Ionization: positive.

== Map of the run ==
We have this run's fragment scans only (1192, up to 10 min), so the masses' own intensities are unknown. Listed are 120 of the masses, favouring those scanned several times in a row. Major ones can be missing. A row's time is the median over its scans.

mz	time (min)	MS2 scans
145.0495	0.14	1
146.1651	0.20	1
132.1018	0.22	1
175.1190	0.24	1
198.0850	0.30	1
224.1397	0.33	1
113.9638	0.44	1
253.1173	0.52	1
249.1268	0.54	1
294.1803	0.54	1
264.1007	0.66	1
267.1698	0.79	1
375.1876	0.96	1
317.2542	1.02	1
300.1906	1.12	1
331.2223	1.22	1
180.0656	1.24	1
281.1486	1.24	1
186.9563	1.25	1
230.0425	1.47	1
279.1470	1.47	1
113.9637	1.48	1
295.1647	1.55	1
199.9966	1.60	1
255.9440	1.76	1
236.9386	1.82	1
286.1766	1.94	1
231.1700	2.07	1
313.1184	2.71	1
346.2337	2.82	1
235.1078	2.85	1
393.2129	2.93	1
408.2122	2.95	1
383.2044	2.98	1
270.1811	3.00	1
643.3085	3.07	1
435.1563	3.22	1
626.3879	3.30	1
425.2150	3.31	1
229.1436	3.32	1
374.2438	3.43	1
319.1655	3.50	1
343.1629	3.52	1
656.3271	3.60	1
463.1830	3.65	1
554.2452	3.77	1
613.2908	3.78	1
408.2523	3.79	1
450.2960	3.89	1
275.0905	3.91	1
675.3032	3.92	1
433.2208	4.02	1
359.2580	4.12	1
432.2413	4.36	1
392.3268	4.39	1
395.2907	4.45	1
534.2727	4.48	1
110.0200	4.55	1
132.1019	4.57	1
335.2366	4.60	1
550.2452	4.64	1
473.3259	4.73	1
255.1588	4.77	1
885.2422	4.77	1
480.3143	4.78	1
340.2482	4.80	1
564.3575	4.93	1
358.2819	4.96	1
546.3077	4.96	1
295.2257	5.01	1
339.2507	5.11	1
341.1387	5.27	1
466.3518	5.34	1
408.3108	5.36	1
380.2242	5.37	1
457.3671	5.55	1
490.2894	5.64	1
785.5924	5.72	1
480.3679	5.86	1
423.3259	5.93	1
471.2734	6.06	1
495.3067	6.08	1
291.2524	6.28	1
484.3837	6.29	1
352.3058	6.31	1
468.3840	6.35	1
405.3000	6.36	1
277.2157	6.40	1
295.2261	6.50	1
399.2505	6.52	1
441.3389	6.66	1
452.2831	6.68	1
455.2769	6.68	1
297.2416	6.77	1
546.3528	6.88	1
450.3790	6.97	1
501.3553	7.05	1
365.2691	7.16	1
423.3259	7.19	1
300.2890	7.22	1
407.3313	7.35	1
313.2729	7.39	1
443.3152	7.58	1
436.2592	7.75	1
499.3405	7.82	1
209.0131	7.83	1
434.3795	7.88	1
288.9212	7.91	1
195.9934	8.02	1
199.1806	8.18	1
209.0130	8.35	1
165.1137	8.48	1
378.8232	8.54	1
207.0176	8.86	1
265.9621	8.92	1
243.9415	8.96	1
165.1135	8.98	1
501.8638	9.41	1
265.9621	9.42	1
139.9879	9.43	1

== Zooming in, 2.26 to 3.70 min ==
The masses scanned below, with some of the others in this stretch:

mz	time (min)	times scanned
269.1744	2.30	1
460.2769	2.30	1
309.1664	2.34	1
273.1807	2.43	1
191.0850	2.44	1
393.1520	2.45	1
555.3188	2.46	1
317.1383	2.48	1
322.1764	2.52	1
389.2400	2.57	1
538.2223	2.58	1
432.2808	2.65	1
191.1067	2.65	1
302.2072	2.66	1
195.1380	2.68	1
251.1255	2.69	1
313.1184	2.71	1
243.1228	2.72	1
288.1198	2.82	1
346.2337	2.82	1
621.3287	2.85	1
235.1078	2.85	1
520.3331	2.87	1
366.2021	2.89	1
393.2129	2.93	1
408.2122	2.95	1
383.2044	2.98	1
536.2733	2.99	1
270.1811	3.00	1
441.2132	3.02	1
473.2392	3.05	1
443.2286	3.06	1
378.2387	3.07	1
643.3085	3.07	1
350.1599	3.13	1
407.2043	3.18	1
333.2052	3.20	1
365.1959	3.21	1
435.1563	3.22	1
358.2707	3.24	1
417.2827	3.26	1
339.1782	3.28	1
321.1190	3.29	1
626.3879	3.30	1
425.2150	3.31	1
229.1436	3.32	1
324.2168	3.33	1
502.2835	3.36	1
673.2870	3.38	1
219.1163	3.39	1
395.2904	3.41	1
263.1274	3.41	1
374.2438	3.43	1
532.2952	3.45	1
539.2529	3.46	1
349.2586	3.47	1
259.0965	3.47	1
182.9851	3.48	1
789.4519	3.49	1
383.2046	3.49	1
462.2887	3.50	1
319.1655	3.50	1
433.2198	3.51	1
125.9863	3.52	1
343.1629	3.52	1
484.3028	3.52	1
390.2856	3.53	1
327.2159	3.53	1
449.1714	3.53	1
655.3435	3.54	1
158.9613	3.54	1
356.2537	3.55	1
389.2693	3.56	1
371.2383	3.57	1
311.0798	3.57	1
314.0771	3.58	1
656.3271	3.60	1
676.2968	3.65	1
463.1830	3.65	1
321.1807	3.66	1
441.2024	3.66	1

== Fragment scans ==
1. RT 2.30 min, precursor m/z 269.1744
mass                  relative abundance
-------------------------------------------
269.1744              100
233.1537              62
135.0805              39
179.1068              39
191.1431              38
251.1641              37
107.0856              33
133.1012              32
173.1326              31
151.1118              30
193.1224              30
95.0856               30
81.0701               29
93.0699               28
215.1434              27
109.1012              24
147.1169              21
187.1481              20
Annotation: Composition C15H25O4+; not identified further.
Assigned peaks: m/z 81.0701 C6H9+; m/z 93.0699 C7H9+; m/z 95.0856 C7H11+; m/z 107.0856 C8H11+; m/z 109.1012 C8H13+; m/z 133.1012 C10H13+; m/z 135.0805 C9H11O+; m/z 147.1169 C11H15+; m/z 151.1118 C10H15O+; m/z 173.1326 C13H17+; m/z 179.1068 C11H15O2+ (C4H10O2 lost); m/z 187.1481 C14H19+; m/z 191.1431 C13H19O+ (C2H6O3 lost); m/z 193.1224 C12H17O2+ (C3H8O2 lost); m/z 215.1434 C15H19O+ (3 H2O lost); m/z 233.1537 C15H21O2+ (2 H2O lost); m/z 251.1641 C15H23O3+ (H2O lost); m/z 269.1744 precursor

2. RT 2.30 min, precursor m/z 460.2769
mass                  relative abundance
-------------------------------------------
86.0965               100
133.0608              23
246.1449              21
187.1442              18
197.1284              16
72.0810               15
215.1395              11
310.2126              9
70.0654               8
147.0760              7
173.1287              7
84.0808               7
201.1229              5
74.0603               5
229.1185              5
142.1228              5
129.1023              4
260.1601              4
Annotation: Likely formula C20H37N5O7 ([M+H]+, ion C20H38N5O7+).
Assigned peaks: m/z 70.0654 C4H8N+; m/z 72.0810 C4H10N+; m/z 74.0603 C3H8NO+; m/z 84.0808 C5H10N+; m/z 86.0965 C5H12N+; m/z 129.1023 C6H13N2O+; m/z 133.0608 C4H9N2O3+; m/z 142.1228 C8H16NO+; m/z 147.0760 C5H11N2O3+; m/z 173.1287 C8H17N2O2+; m/z 187.1442 C9H19N2O2+; m/z 197.1284 C10H17N2O2+; m/z 201.1229 C9H17N2O3+; m/z 215.1395 C10H19N2O3+; m/z 229.1185 C10H17N2O4+; m/z 246.1449 C10H20N3O4+; m/z 310.2126 C16H28N3O3+

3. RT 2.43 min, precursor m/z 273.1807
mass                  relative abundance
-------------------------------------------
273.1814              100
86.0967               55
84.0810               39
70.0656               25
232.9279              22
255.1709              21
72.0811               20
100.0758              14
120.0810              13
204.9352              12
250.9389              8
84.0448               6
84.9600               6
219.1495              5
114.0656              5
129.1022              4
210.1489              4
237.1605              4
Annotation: Best ion formula, uncertain: C13H25N2O4+.
Assigned peaks: m/z 70.0656 C4H8N+; m/z 72.0811 C4H10N+; m/z 84.0448 C4H6NO+; m/z 84.0810 C5H10N+; m/z 86.0967 C5H12N+; m/z 100.0758 C5H10NO+; m/z 120.0810 C8H10N+; m/z 129.1022 C6H13N2O+; m/z 210.1489 C12H20NO2+ (CH5NO2 lost); m/z 219.1495 C13H19N2O+ (3 H2O lost); m/z 237.1605 C13H21N2O2+ (2 H2O lost); m/z 255.1709 C13H23N2O3+ (H2O lost); m/z 273.1814 precursor

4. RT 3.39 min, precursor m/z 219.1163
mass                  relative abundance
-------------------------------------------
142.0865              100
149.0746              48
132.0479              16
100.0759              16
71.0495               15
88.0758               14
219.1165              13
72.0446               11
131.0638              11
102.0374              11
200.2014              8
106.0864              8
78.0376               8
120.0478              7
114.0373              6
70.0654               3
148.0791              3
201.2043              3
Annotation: Likely formula C9H18N2O2S ([M+H]+, ion C9H19N2O2S+). Likely class: Carboxylic acids and derivatives.
Assigned peaks: m/z 71.0495 C4H7O+; m/z 72.0446 C3H6NO+; m/z 78.0376 C2H8NS+; m/z 88.0758 C4H10NO+; m/z 100.0759 C5H10NO+; m/z 102.0374 C4H8NS+; m/z 106.0864 C4H12NO2+; m/z 114.0373 C5H8NS+; m/z 120.0478 C4H10NOS+ (C5H9NO lost); m/z 131.0638 C5H11N2S+ (C4H8O2 lost); m/z 132.0479 C5H10NOS+ (C4H9NO lost); m/z 142.0865 C7H12NO2+ (C2H7NS lost); m/z 149.0746 C5H13N2OS+ (C4H6O lost); m/z 219.1165 precursor
Candidates for C9H18N2O2S [M+H]+, with the chance of each: CC(C)C(=O)NCCC(=O)NCCS (in silico) 0.16; N-[3-oxo-3-(2-sulfanylethylamino)propyl]butanamide, CCCC(=O)NCCC(=O)NCCS 0.08; none of these 0.76

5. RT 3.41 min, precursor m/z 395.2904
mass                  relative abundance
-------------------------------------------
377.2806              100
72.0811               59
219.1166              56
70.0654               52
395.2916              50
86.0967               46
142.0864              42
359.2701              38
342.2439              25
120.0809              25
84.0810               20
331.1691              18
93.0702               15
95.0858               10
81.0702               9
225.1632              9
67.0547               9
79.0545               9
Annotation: Likely formula C22H38N2O4 ([M+H]+, ion C22H39N2O4+).
Assigned peaks: m/z 67.0547 C5H7+; m/z 70.0654 C4H8N+; m/z 72.0811 C4H10N+; m/z 79.0545 C6H7+; m/z 81.0702 C6H9+; m/z 84.0810 C5H10N+; m/z 86.0967 C5H12N+; m/z 93.0702 C7H9+; m/z 95.0858 C7H11+; m/z 120.0809 C8H10N+; m/z 142.0864 C7H12NO2+; m/z 342.2439 C22H32NO2+ (2 H2O + NH3 lost); m/z 359.2701 C22H35N2O2+ (2 H2O lost); m/z 377.2806 C22H37N2O3+ (H2O lost); m/z 395.2916 precursor

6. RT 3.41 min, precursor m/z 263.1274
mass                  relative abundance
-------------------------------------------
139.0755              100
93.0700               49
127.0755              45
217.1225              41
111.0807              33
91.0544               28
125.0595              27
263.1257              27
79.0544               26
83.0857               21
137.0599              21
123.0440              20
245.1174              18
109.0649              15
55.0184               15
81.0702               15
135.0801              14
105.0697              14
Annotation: Composition C15H19O4+; not identified further.
Assigned peaks: m/z 55.0184 C3H3O+; m/z 79.0544 C6H7+; m/z 81.0702 C6H9+; m/z 83.0857 C6H11+; m/z 91.0544 C7H7+; m/z 93.0700 C7H9+; m/z 105.0697 C8H9+; m/z 109.0649 C7H9O+; m/z 111.0807 C7H11O+; m/z 123.0440 C7H7O2+; m/z 125.0595 C7H9O2+; m/z 127.0755 C7H11O2+; m/z 135.0801 C9H11O+; m/z 137.0599 C8H9O2+; m/z 139.0755 C8H11O2+; m/z 217.1225 C14H17O2+ (CH2O2 lost); m/z 245.1174 C15H17O3+ (H2O lost); m/z 263.1257 precursor

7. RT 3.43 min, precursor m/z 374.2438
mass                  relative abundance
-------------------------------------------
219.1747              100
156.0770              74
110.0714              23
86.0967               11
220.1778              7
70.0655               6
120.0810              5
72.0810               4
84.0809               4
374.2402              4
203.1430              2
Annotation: Likely formula C21H31N3O3 ([M+H]+, ion C21H32N3O3+). Likely class: Carboxylic acids and derivatives.
Assigned peaks: m/z 70.0655 C4H8N+; m/z 72.0810 C4H10N+; m/z 84.0809 C5H10N+; m/z 86.0967 C5H12N+; m/z 110.0714 C5H8N3+; m/z 120.0810 C8H10N+; m/z 156.0770 C6H10N3O2+; m/z 219.1747 C15H23O+; m/z 374.2402 precursor
Candidates for C21H31N3O3 [M+H]+, with the chance of each: CC(C)(C)c1cc(CNC(Cc2cnc[nH]2)C(=O)O)cc(C(C)(C)C)c1O (in silico) 0.20; none of these 0.80

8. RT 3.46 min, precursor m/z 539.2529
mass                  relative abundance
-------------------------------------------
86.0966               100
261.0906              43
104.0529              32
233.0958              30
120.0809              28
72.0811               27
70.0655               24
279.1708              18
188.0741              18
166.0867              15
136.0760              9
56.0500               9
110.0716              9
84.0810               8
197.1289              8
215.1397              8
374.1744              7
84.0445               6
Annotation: Likely formula C25H38N4O7S ([M+H]+, ion C25H39N4O7S+). Likely class: Polypeptides.
Assigned peaks: m/z 56.0500 C3H6N+; m/z 70.0655 C4H8N+; m/z 72.0811 C4H10N+; m/z 84.0445 C4H6NO+; m/z 84.0810 C5H10N+; m/z 86.0966 C5H12N+; m/z 104.0529 C4H10NS+; m/z 110.0716 C5H8N3+; m/z 120.0809 C8H10N+; m/z 136.0760 C8H10NO+; m/z 166.0867 C9H12NO2+; m/z 188.0741 C8H14NO2S+; m/z 197.1289 C10H17N2O2+; m/z 215.1397 C10H19N2O3+; m/z 279.1708 C15H23N2O3+
Candidates for C25H38N4O7S [M+H]+, with the chance of each: CCC(C)C(NC(=O)C(CCC(=O)O)NC(=O)C(N)CCSC)C(=O)NC(Cc1ccccc1)C(=O)O (in silico) 0.08; CSCCC(N)C(=O)NC(CCC(=O)O)C(=O)NC(CC(C)C)C(=O)NC(Cc1ccccc1)C(=O)O (in silico) 0.03; none of these 0.89

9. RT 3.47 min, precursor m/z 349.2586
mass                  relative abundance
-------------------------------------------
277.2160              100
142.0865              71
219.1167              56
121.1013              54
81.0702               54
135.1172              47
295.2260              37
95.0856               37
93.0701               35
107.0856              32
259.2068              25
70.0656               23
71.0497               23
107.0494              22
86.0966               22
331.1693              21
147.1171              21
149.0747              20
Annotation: By mass alone: 147.1171 C11H15+, 142.0865 C7H12NO2+, 135.1172 C10H15+, 121.1013 C9H13+, 107.0856 C8H11+, 107.0494 C7H7O+, 95.0856 C7H11+, 93.0701 C7H9+, 86.0966 C5H12N+, 81.0702 C6H9+, 71.0497 C4H7O+, 70.0656 C4H8N+. Possible markers: 86.0966 (leucine or isoleucine immonium), 70.0656 (proline immonium).

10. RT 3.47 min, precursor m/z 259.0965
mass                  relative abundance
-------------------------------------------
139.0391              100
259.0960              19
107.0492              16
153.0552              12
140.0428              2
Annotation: Composition C15H15O4+; not identified further.
Assigned peaks: m/z 107.0492 C7H7O+; m/z 139.0391 C7H7O3+; m/z 153.0552 C8H9O3+; m/z 259.0960 precursor

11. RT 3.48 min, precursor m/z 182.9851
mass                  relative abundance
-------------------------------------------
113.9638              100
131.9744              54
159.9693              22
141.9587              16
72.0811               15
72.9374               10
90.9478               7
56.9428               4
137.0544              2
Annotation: Likely inorganic or metal-containing ion.

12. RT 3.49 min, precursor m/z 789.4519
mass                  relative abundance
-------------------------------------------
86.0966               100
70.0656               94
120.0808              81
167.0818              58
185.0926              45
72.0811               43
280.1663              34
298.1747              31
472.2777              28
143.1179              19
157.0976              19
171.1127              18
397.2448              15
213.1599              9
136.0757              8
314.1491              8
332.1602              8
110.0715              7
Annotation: Likely formula C38H60N8O10 ([M+H]+, ion C38H61N8O10+).
Assigned peaks: m/z 70.0656 C4H8N+; m/z 72.0811 C4H10N+; m/z 86.0966 C5H12N+; m/z 110.0715 C5H8N3+; m/z 120.0808 C8H10N+; m/z 136.0757 C8H10NO+; m/z 143.1179 C7H15N2O+; m/z 157.0976 C7H13N2O2+; m/z 167.0818 C8H11N2O2+; m/z 171.1127 C8H15N2O2+; m/z 185.0926 C8H13N2O3+; m/z 213.1599 C11H21N2O2+; m/z 280.1663 C14H22N3O3+; m/z 332.1602 C17H22N3O4+; m/z 472.2777 C21H38N5O7+

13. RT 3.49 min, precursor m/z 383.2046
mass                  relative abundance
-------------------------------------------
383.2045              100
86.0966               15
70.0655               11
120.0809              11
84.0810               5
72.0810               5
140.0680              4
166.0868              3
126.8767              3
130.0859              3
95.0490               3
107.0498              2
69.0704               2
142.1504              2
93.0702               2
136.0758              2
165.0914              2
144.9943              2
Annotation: By mass alone: 136.0758 C8H10NO+, 120.0809 C8H10N+, 107.0498 C7H7O+, 93.0702 C7H9+, 86.0966 C5H12N+, 84.0810 C5H10N+, 72.0810 C4H10N+, 70.0655 C4H8N+, 69.0704 C5H9+. Possible markers: 120.0809 (phenylalanine immonium), 86.0966 (leucine or isoleucine immonium), 84.0810 (lysine or pipecolate immonium).

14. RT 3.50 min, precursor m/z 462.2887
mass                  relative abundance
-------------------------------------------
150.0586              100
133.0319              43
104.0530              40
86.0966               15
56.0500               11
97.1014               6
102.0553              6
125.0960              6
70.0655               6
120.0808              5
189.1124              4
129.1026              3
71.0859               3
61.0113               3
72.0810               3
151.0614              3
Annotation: Best ion formula, uncertain: C23H44NO6S+.
Assigned peaks: m/z 56.0500 C3H6N+; m/z 70.0655 C4H8N+; m/z 86.0966 C5H12N+; m/z 97.1014 C7H13+; m/z 102.0553 C4H8NO2+; m/z 104.0530 C4H10NS+; m/z 120.0808 C8H10N+; m/z 125.0960 C8H13O+; m/z 133.0319 C5H9O2S+; m/z 150.0586 C5H12NO2S+; m/z 189.1124 C9H17O4+

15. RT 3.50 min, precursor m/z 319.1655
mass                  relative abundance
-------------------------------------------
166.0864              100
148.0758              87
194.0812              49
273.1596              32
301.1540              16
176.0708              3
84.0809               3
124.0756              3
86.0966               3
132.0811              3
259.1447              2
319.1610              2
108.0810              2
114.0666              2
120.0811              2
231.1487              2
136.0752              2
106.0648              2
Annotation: Likely formula C17H22N2O4 ([M+H]+, ion C17H23N2O4+).
Assigned peaks: m/z 148.0758 C9H10NO+; m/z 166.0864 C9H12NO2+; m/z 194.0812 C10H12NO3+; m/z 273.1596 C16H21N2O2+ (CH2O2 lost); m/z 301.1540 C17H21N2O3+ (H2O lost)

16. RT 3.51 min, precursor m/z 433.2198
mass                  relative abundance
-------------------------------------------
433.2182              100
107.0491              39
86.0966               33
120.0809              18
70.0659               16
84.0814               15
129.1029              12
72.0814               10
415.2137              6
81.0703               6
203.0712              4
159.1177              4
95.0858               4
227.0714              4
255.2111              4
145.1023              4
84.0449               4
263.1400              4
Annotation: By mass alone: 159.1177 C12H15+, 129.1029 C6H13N2O+, 120.0809 C8H10N+, 95.0858 C7H11+, 86.0966 C5H12N+, 84.0814 C5H10N+, 84.0449 C4H6NO+, 81.0703 C6H9+, 72.0814 C4H10N+, 70.0659 C4H8N+. Possible markers: 120.0809 (phenylalanine immonium), 86.0966 (leucine or isoleucine immonium), 84.0814 (lysine or pipecolate immonium).

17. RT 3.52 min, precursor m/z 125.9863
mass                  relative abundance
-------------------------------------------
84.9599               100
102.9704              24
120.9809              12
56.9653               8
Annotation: Likely calcium adduct ion: CaC3H4NO2+.

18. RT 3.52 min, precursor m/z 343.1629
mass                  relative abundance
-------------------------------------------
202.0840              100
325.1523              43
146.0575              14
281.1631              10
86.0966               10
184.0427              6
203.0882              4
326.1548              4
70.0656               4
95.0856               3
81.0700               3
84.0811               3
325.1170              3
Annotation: Best ion formula, uncertain: C17H24N2NaO4+. This ion alone may not settle the call.
Assigned peaks: m/z 86.0966 C5H12N+; m/z 146.0575 C7H9NNaO+; m/z 202.0840 C10H13NNaO2+; m/z 281.1631 C16H22N2NaO+ (CH2O3 lost); m/z 325.1523 C17H22N2NaO3+ (H2O lost)

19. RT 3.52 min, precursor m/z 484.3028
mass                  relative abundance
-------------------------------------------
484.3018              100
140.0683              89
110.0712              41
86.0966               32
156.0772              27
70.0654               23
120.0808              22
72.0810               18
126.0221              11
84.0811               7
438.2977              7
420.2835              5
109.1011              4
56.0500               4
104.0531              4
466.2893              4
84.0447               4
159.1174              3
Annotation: Likely formula C24H41N3O7 ([M+H]+, ion C24H42N3O7+). Likely class: Carboxylic acids and derivatives. This scan alone may not settle the call.
Assigned peaks: m/z 56.0500 C3H6N+; m/z 70.0654 C4H8N+; m/z 72.0810 C4H10N+; m/z 84.0447 C4H6NO+; m/z 84.0811 C5H10N+; m/z 86.0966 C5H12N+; m/z 109.1011 C8H13+; m/z 110.0712 C5H8N3+; m/z 120.0808 C8H10N+; m/z 156.0772 C6H10N3O2+; m/z 438.2977 C23H40N3O5+ (CH2O2 lost); m/z 466.2893 C24H40N3O6+ (H2O lost); m/z 484.3018 precursor

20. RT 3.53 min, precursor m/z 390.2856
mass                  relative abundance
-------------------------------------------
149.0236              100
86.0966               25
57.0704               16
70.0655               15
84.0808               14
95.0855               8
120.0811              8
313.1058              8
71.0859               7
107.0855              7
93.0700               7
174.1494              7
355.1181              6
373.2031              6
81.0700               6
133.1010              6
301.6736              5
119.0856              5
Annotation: Best ion formula, uncertain: C20H40NO6+. This scan alone may not settle the call.
Assigned peaks: m/z 57.0704 C4H9+; m/z 71.0859 C5H11+; m/z 81.0700 C6H9+; m/z 93.0700 C7H9+; m/z 95.0855 C7H11+; m/z 107.0855 C8H11+; m/z 119.0856 C9H11+; m/z 133.1010 C10H13+; m/z 149.0236 C8H5O3+; m/z 174.1494 C9H20NO2+

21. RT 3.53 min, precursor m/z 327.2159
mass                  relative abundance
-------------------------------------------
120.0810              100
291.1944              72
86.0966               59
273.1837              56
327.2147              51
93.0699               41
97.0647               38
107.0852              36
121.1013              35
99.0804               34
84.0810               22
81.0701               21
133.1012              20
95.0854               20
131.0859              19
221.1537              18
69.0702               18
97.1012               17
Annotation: Precursor loses 2 H2O to 291.1944, 3 H2O to 273.1837. By mass alone: 133.1012 C10H13+, 131.0859 C10H11+, 121.1013 C9H13+, 120.0810 C8H10N+, 107.0852 C8H11+, 97.1012 C7H13+, 95.0854 C7H11+, 93.0699 C7H9+, 86.0966 C5H12N+, 84.0810 C5H10N+, 81.0701 C6H9+, 69.0702 C5H9+. Possible markers: 120.0810 (phenylalanine immonium), 86.0966 (leucine or isoleucine immonium), 84.0810 (lysine or pipecolate immonium).

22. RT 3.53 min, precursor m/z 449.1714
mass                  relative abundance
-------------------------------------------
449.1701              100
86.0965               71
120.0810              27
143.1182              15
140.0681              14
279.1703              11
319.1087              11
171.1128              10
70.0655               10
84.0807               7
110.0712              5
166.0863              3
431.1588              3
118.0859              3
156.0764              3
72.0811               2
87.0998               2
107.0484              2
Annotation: Best ion formula, uncertain: C20H30N2NaO6S+.
Assigned peaks: m/z 70.0655 C4H8N+; m/z 84.0807 C5H10N+; m/z 86.0965 C5H12N+; m/z 118.0859 C5H12NO2+; m/z 120.0810 C8H10N+; m/z 140.0681 C5H11NNaO2+; m/z 143.1182 C7H15N2O+; m/z 166.0863 C9H12NO2+; m/z 171.1128 C8H15N2O2+; m/z 279.1703 C15H23N2O3+; m/z 319.1087 C14H20N2NaO3S+; m/z 449.1701 precursor
Candidates for C20H30N2O6S [M+Na]+, with the chance of each: CC(C)(CO)C(O)C(=O)NCCC(=O)NCCSC(=O)C(O)Cc1ccccc1 (in silico) 0.15; none of these 0.85

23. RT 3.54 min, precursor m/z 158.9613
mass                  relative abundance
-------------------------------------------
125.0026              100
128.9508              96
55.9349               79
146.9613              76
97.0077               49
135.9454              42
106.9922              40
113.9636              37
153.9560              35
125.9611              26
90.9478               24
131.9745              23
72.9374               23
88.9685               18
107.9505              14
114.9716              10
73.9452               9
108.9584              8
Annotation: Likely salt cluster ion.

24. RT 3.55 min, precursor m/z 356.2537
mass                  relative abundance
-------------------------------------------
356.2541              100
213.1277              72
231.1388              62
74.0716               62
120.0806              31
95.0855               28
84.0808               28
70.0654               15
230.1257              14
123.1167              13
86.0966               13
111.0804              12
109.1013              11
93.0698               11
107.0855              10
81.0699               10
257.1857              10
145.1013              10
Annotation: Likely formula C18H33N3O4 ([M+H]+, ion C18H34N3O4+). This scan alone may not settle the call.
Assigned peaks: m/z 70.0654 C4H8N+; m/z 81.0699 C6H9+; m/z 84.0808 C5H10N+; m/z 86.0966 C5H12N+; m/z 93.0698 C7H9+; m/z 95.0855 C7H11+; m/z 107.0855 C8H11+; m/z 109.1013 C8H13+; m/z 111.0804 C7H11O+; m/z 120.0806 C8H10N+; m/z 123.1167 C9H15+; m/z 145.1013 C11H13+; m/z 213.1277 C15H17O+; m/z 231.1388 C15H19O2+; m/z 257.1857 C13H25N2O3+ (C5H9NO lost); m/z 356.2541 precursor

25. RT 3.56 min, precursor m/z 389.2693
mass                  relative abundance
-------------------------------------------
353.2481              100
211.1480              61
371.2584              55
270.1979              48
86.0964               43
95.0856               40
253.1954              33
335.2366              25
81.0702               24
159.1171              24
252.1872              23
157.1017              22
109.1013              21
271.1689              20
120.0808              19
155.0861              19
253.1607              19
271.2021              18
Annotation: Precursor loses H2O to 371.2584, 2 H2O to 353.2481, 3 H2O to 335.2366. By mass alone: 159.1171 C12H15+, 157.1017 C12H13+, 155.0861 C12H11+, 120.0808 C8H10N+, 109.1013 C8H13+, 95.0856 C7H11+, 86.0964 C5H12N+, 81.0702 C6H9+. Possible markers: 120.0808 (phenylalanine immonium), 86.0964 (leucine or isoleucine immonium).

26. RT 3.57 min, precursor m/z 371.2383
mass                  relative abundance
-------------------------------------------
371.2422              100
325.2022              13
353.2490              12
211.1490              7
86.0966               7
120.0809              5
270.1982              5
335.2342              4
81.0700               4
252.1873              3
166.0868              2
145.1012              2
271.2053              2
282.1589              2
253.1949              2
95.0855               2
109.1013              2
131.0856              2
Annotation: By mass alone: 145.1012 C11H13+, 131.0856 C10H11+, 120.0809 C8H10N+, 109.1013 C8H13+, 95.0855 C7H11+, 86.0966 C5H12N+, 81.0700 C6H9+. Possible markers: 120.0809 (phenylalanine immonium), 86.0966 (leucine or isoleucine immonium).

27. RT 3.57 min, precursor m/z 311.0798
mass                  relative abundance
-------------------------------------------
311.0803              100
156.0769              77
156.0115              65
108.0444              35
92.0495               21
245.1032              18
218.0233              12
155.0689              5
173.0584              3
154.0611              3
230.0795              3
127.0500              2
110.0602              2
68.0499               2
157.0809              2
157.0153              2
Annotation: Putatively Sulfadimethoxine (C12H14N4O4S, [M+H]+): COc1cc(NS(=O)(=O)c2ccc(N)cc2)nc(OC)n1 The isomer Sulfadoxine (COc1ncnc(NS(=O)(=O)c2ccc(N)cc2)c1OC) fits about as well. (Benzene and substituted derivatives).
Assigned peaks: m/z 92.0495 C6H6N+; m/z 108.0444 C6H6NO+; m/z 110.0602 C6H8NO+; m/z 127.0500 C5H7N2O2+; m/z 154.0611 C6H8N3O2+; m/z 156.0115 C6H6NO2S+; m/z 156.0769 C6H10N3O2+; m/z 218.0233 C6H8N3O4S+ (C6H7N lost); m/z 245.1032 C12H13N4O2+ (H2O2S lost); m/z 311.0803 precursor

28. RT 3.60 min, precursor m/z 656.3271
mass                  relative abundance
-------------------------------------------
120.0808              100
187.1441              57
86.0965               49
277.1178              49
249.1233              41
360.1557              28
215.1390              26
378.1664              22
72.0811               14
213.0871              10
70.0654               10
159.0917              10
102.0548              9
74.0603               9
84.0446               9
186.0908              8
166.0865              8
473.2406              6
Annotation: Likely formula C33H45N5O9 ([M+H]+, ion C33H46N5O9+). Likely class: Carboxylic acids and derivatives.
Assigned peaks: m/z 70.0654 C4H8N+; m/z 72.0811 C4H10N+; m/z 74.0603 C3H8NO+; m/z 84.0446 C4H6NO+; m/z 86.0965 C5H12N+; m/z 102.0548 C4H8NO2+; m/z 120.0808 C8H10N+; m/z 159.0917 C10H11N2+; m/z 166.0865 C9H12NO2+; m/z 186.0908 C12H12NO+; m/z 187.1441 C9H19N2O2+; m/z 213.0871 C9H13N2O4+; m/z 215.1390 C10H19N2O3+; m/z 249.1233 C13H17N2O3+; m/z 277.1178 C14H17N2O4+; m/z 360.1557 C18H22N3O5+; m/z 378.1664 C18H24N3O6+; m/z 473.2406 C24H33N4O6+
Candidates for C33H45N5O9 [M+H]+, with the chance of each: CCC(C)C(NC(=O)C(NC(=O)C(CCC(=O)O)NC(=O)C(N)Cc1ccccc1)C(C)O)C(=O)NC(Cc1ccccc1)C(=O)O (in silico) 0.07; CC(C)CC(NC(=O)C(NC(=O)C(CCC(=O)O)NC(=O)C(N)Cc1ccccc1)C(C)O)C(=O)NC(Cc1ccccc1)C(=O)O (in silico) 0.06; none of these 0.87

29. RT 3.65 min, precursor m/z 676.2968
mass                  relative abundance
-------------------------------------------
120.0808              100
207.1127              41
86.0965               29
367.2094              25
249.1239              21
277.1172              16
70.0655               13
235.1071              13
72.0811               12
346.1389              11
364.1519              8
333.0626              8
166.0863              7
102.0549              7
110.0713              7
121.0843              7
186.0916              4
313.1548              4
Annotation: Likely formula C35H41N5O9 ([M+H]+, ion C35H42N5O9+). Likely class: Carboxylic acids and derivatives.
Assigned peaks: m/z 70.0655 C4H8N+; m/z 72.0811 C4H10N+; m/z 86.0965 C5H12N+; m/z 102.0549 C4H8NO2+; m/z 110.0713 C5H8N3+; m/z 120.0808 C8H10N+; m/z 166.0863 C9H12NO2+; m/z 207.1127 C11H15N2O2+; m/z 235.1071 C12H15N2O3+; m/z 249.1239 C13H17N2O3+; m/z 333.0626 C17H9N4O4+; m/z 346.1389 C17H20N3O5+; m/z 367.2094 C15H31N2O8+
Candidates for C35H41N5O9 [M+H]+, with the chance of each: NC(Cc1ccccc1)C(=O)NC(CCC(=O)O)C(=O)NC(CO)C(=O)NC(Cc1ccccc1)C(=O)NC(Cc1ccccc1)C(=O)O (in silico) 0.19; NC(CO)C(=O)NC(Cc1ccccc1)C(=O)NC(CCC(=O)O)C(=O)NC(Cc1ccccc1)C(=O)NC(Cc1ccccc1)C(=O)O (in silico) 0.03; none of these 0.78

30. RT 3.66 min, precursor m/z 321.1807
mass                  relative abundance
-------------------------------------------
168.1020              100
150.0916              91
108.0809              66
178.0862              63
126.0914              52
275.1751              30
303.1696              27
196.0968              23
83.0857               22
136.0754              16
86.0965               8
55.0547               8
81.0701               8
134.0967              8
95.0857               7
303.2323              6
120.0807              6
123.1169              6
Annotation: Likely formula C17H24N2O4 ([M+H]+, ion C17H25N2O4+).
Assigned peaks: m/z 55.0547 C4H7+; m/z 81.0701 C6H9+; m/z 83.0857 C6H11+; m/z 86.0965 C5H12N+; m/z 95.0857 C7H11+; m/z 108.0809 C7H10N+; m/z 120.0807 C8H10N+; m/z 123.1169 C9H15+; m/z 126.0914 C7H12NO+; m/z 134.0967 C9H12N+; m/z 136.0754 C8H10NO+; m/z 150.0916 C9H12NO+; m/z 168.1020 C9H14NO2+; m/z 178.0862 C10H12NO2+; m/z 196.0968 C10H14NO3+; m/z 275.1751 C16H23N2O2+ (CH2O2 lost); m/z 303.1696 C17H23N2O3+ (H2O lost)

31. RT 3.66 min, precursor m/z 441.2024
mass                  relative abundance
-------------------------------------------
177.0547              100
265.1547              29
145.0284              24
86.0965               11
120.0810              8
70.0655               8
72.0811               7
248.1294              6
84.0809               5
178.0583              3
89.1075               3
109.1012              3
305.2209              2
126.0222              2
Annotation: [M+H]+ of C24H28N2O6: Diferuloyl putrescine, COc1cc(C=CC(=O)NCCCCNC(=O)C=Cc2ccc(O)c(OC)c2)ccc1O. Likely class: Cinnamic acids and derivatives.
Assigned peaks: m/z 70.0655 C4H8N+; m/z 72.0811 C4H10N+; m/z 84.0809 C5H10N+; m/z 86.0965 C5H12N+; m/z 120.0810 C8H10N+; m/z 145.0284 C9H5O2+; m/z 177.0547 C10H9O3+ feruloyl acylium; m/z 248.1294 C14H18NO3+ (*CCCCNC(=O)C=Cc1ccc(O)c(OC)c1); m/z 265.1547 C14H21N2O3+ (*NCCCCNC(=O)C=Cc1ccc(O)c(OC)c1)
Candidates for C24H28N2O6 [M+H]+, with the chance of each: Diferuloyl putrescine, COc1cc(C=CC(=O)NCCCCNC(=O)C=Cc2ccc(O)c(OC)c2)ccc1O 0.94; none of these 0.06

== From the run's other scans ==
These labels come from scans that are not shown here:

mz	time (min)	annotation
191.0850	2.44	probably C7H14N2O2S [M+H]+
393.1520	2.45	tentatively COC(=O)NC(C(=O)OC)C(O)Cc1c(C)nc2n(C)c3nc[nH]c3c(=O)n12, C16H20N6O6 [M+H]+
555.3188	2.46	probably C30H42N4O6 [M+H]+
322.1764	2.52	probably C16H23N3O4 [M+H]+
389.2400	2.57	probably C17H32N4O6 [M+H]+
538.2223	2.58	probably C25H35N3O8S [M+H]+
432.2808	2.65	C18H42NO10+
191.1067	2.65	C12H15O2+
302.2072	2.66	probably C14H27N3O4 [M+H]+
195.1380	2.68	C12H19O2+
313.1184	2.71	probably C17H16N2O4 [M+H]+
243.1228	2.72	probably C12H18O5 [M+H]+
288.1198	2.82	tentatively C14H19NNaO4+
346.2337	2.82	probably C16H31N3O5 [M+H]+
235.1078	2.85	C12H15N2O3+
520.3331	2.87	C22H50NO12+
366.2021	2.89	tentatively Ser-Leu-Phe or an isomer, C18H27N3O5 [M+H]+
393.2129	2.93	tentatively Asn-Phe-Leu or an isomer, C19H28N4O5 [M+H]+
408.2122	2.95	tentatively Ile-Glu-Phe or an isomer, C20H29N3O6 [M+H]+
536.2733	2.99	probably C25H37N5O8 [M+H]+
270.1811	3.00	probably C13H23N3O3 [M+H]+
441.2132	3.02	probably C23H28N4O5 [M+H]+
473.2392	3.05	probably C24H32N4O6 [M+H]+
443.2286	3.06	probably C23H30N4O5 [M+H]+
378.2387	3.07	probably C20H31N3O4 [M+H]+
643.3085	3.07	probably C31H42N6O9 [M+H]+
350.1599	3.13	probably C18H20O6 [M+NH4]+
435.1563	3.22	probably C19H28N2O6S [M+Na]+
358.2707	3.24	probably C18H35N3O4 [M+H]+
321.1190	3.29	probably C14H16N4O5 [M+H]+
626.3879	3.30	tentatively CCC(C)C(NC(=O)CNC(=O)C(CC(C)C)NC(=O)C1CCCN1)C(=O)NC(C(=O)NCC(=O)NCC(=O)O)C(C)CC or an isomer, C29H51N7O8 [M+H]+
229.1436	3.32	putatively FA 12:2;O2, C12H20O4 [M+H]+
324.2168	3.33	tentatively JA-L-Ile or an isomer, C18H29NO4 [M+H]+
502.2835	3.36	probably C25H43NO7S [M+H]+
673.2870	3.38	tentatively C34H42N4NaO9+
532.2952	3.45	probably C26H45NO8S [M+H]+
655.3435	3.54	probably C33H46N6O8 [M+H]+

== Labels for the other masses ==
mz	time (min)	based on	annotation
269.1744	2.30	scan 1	C15H25O4+
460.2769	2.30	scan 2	probably C20H37N5O7 [M+H]+
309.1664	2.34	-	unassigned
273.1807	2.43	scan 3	tentatively C13H25N2O4+
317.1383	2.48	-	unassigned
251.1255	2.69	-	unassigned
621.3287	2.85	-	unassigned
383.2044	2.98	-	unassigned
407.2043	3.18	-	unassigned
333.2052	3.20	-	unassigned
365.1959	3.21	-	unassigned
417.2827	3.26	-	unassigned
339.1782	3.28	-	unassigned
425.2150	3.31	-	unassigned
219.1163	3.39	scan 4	probably C9H18N2O2S [M+H]+
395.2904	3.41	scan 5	probably C22H38N2O4 [M+H]+
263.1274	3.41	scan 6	C15H19O4+
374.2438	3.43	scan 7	probably C21H31N3O3 [M+H]+
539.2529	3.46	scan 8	probably C25H38N4O7S [M+H]+
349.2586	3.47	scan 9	unassigned
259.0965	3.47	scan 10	C15H15O4+
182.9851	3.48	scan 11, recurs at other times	probably an inorganic or metal-containing ion (perhaps background, or a peak's tail)
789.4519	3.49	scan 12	probably C38H60N8O10 [M+H]+
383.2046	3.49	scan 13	unassigned
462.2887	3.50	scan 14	tentatively C23H44NO6S+
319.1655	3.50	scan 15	probably C17H22N2O4 [M+H]+
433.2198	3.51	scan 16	unassigned
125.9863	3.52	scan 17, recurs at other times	probably a calcium adduct ion (perhaps background, or a peak's tail)
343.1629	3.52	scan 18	tentatively C17H24N2NaO4+
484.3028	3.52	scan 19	probably C24H41N3O7 [M+H]+
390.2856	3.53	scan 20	tentatively C20H40NO6+
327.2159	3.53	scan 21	unassigned
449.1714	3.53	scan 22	tentatively C20H30N2NaO6S+
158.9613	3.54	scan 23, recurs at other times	probably a salt cluster ion (perhaps background, or a peak's tail)
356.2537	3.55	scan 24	probably C18H33N3O4 [M+H]+
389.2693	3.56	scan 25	unassigned
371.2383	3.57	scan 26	unassigned
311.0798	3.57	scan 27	putatively Sulfadimethoxine or an isomer, C12H14N4O4S [M+H]+, often an added standard
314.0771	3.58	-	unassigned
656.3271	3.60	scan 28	probably C33H45N5O9 [M+H]+
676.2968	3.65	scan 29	probably C35H41N5O9 [M+H]+
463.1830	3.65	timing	probably [M+Na]+ of the molecule that gives 441.2024 (Diferuloyl putrescine)
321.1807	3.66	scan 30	probably C17H24N2O4 [M+H]+
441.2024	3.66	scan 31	Diferuloyl putrescine, C24H28N2O6 [M+H]+

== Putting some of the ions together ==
- At 3.66 min, 2 masses probably come from one molecule, Diferuloyl putrescine (C24H28N2O6): 441.2024 [M+H]+ and 463.1830 [M+Na]+.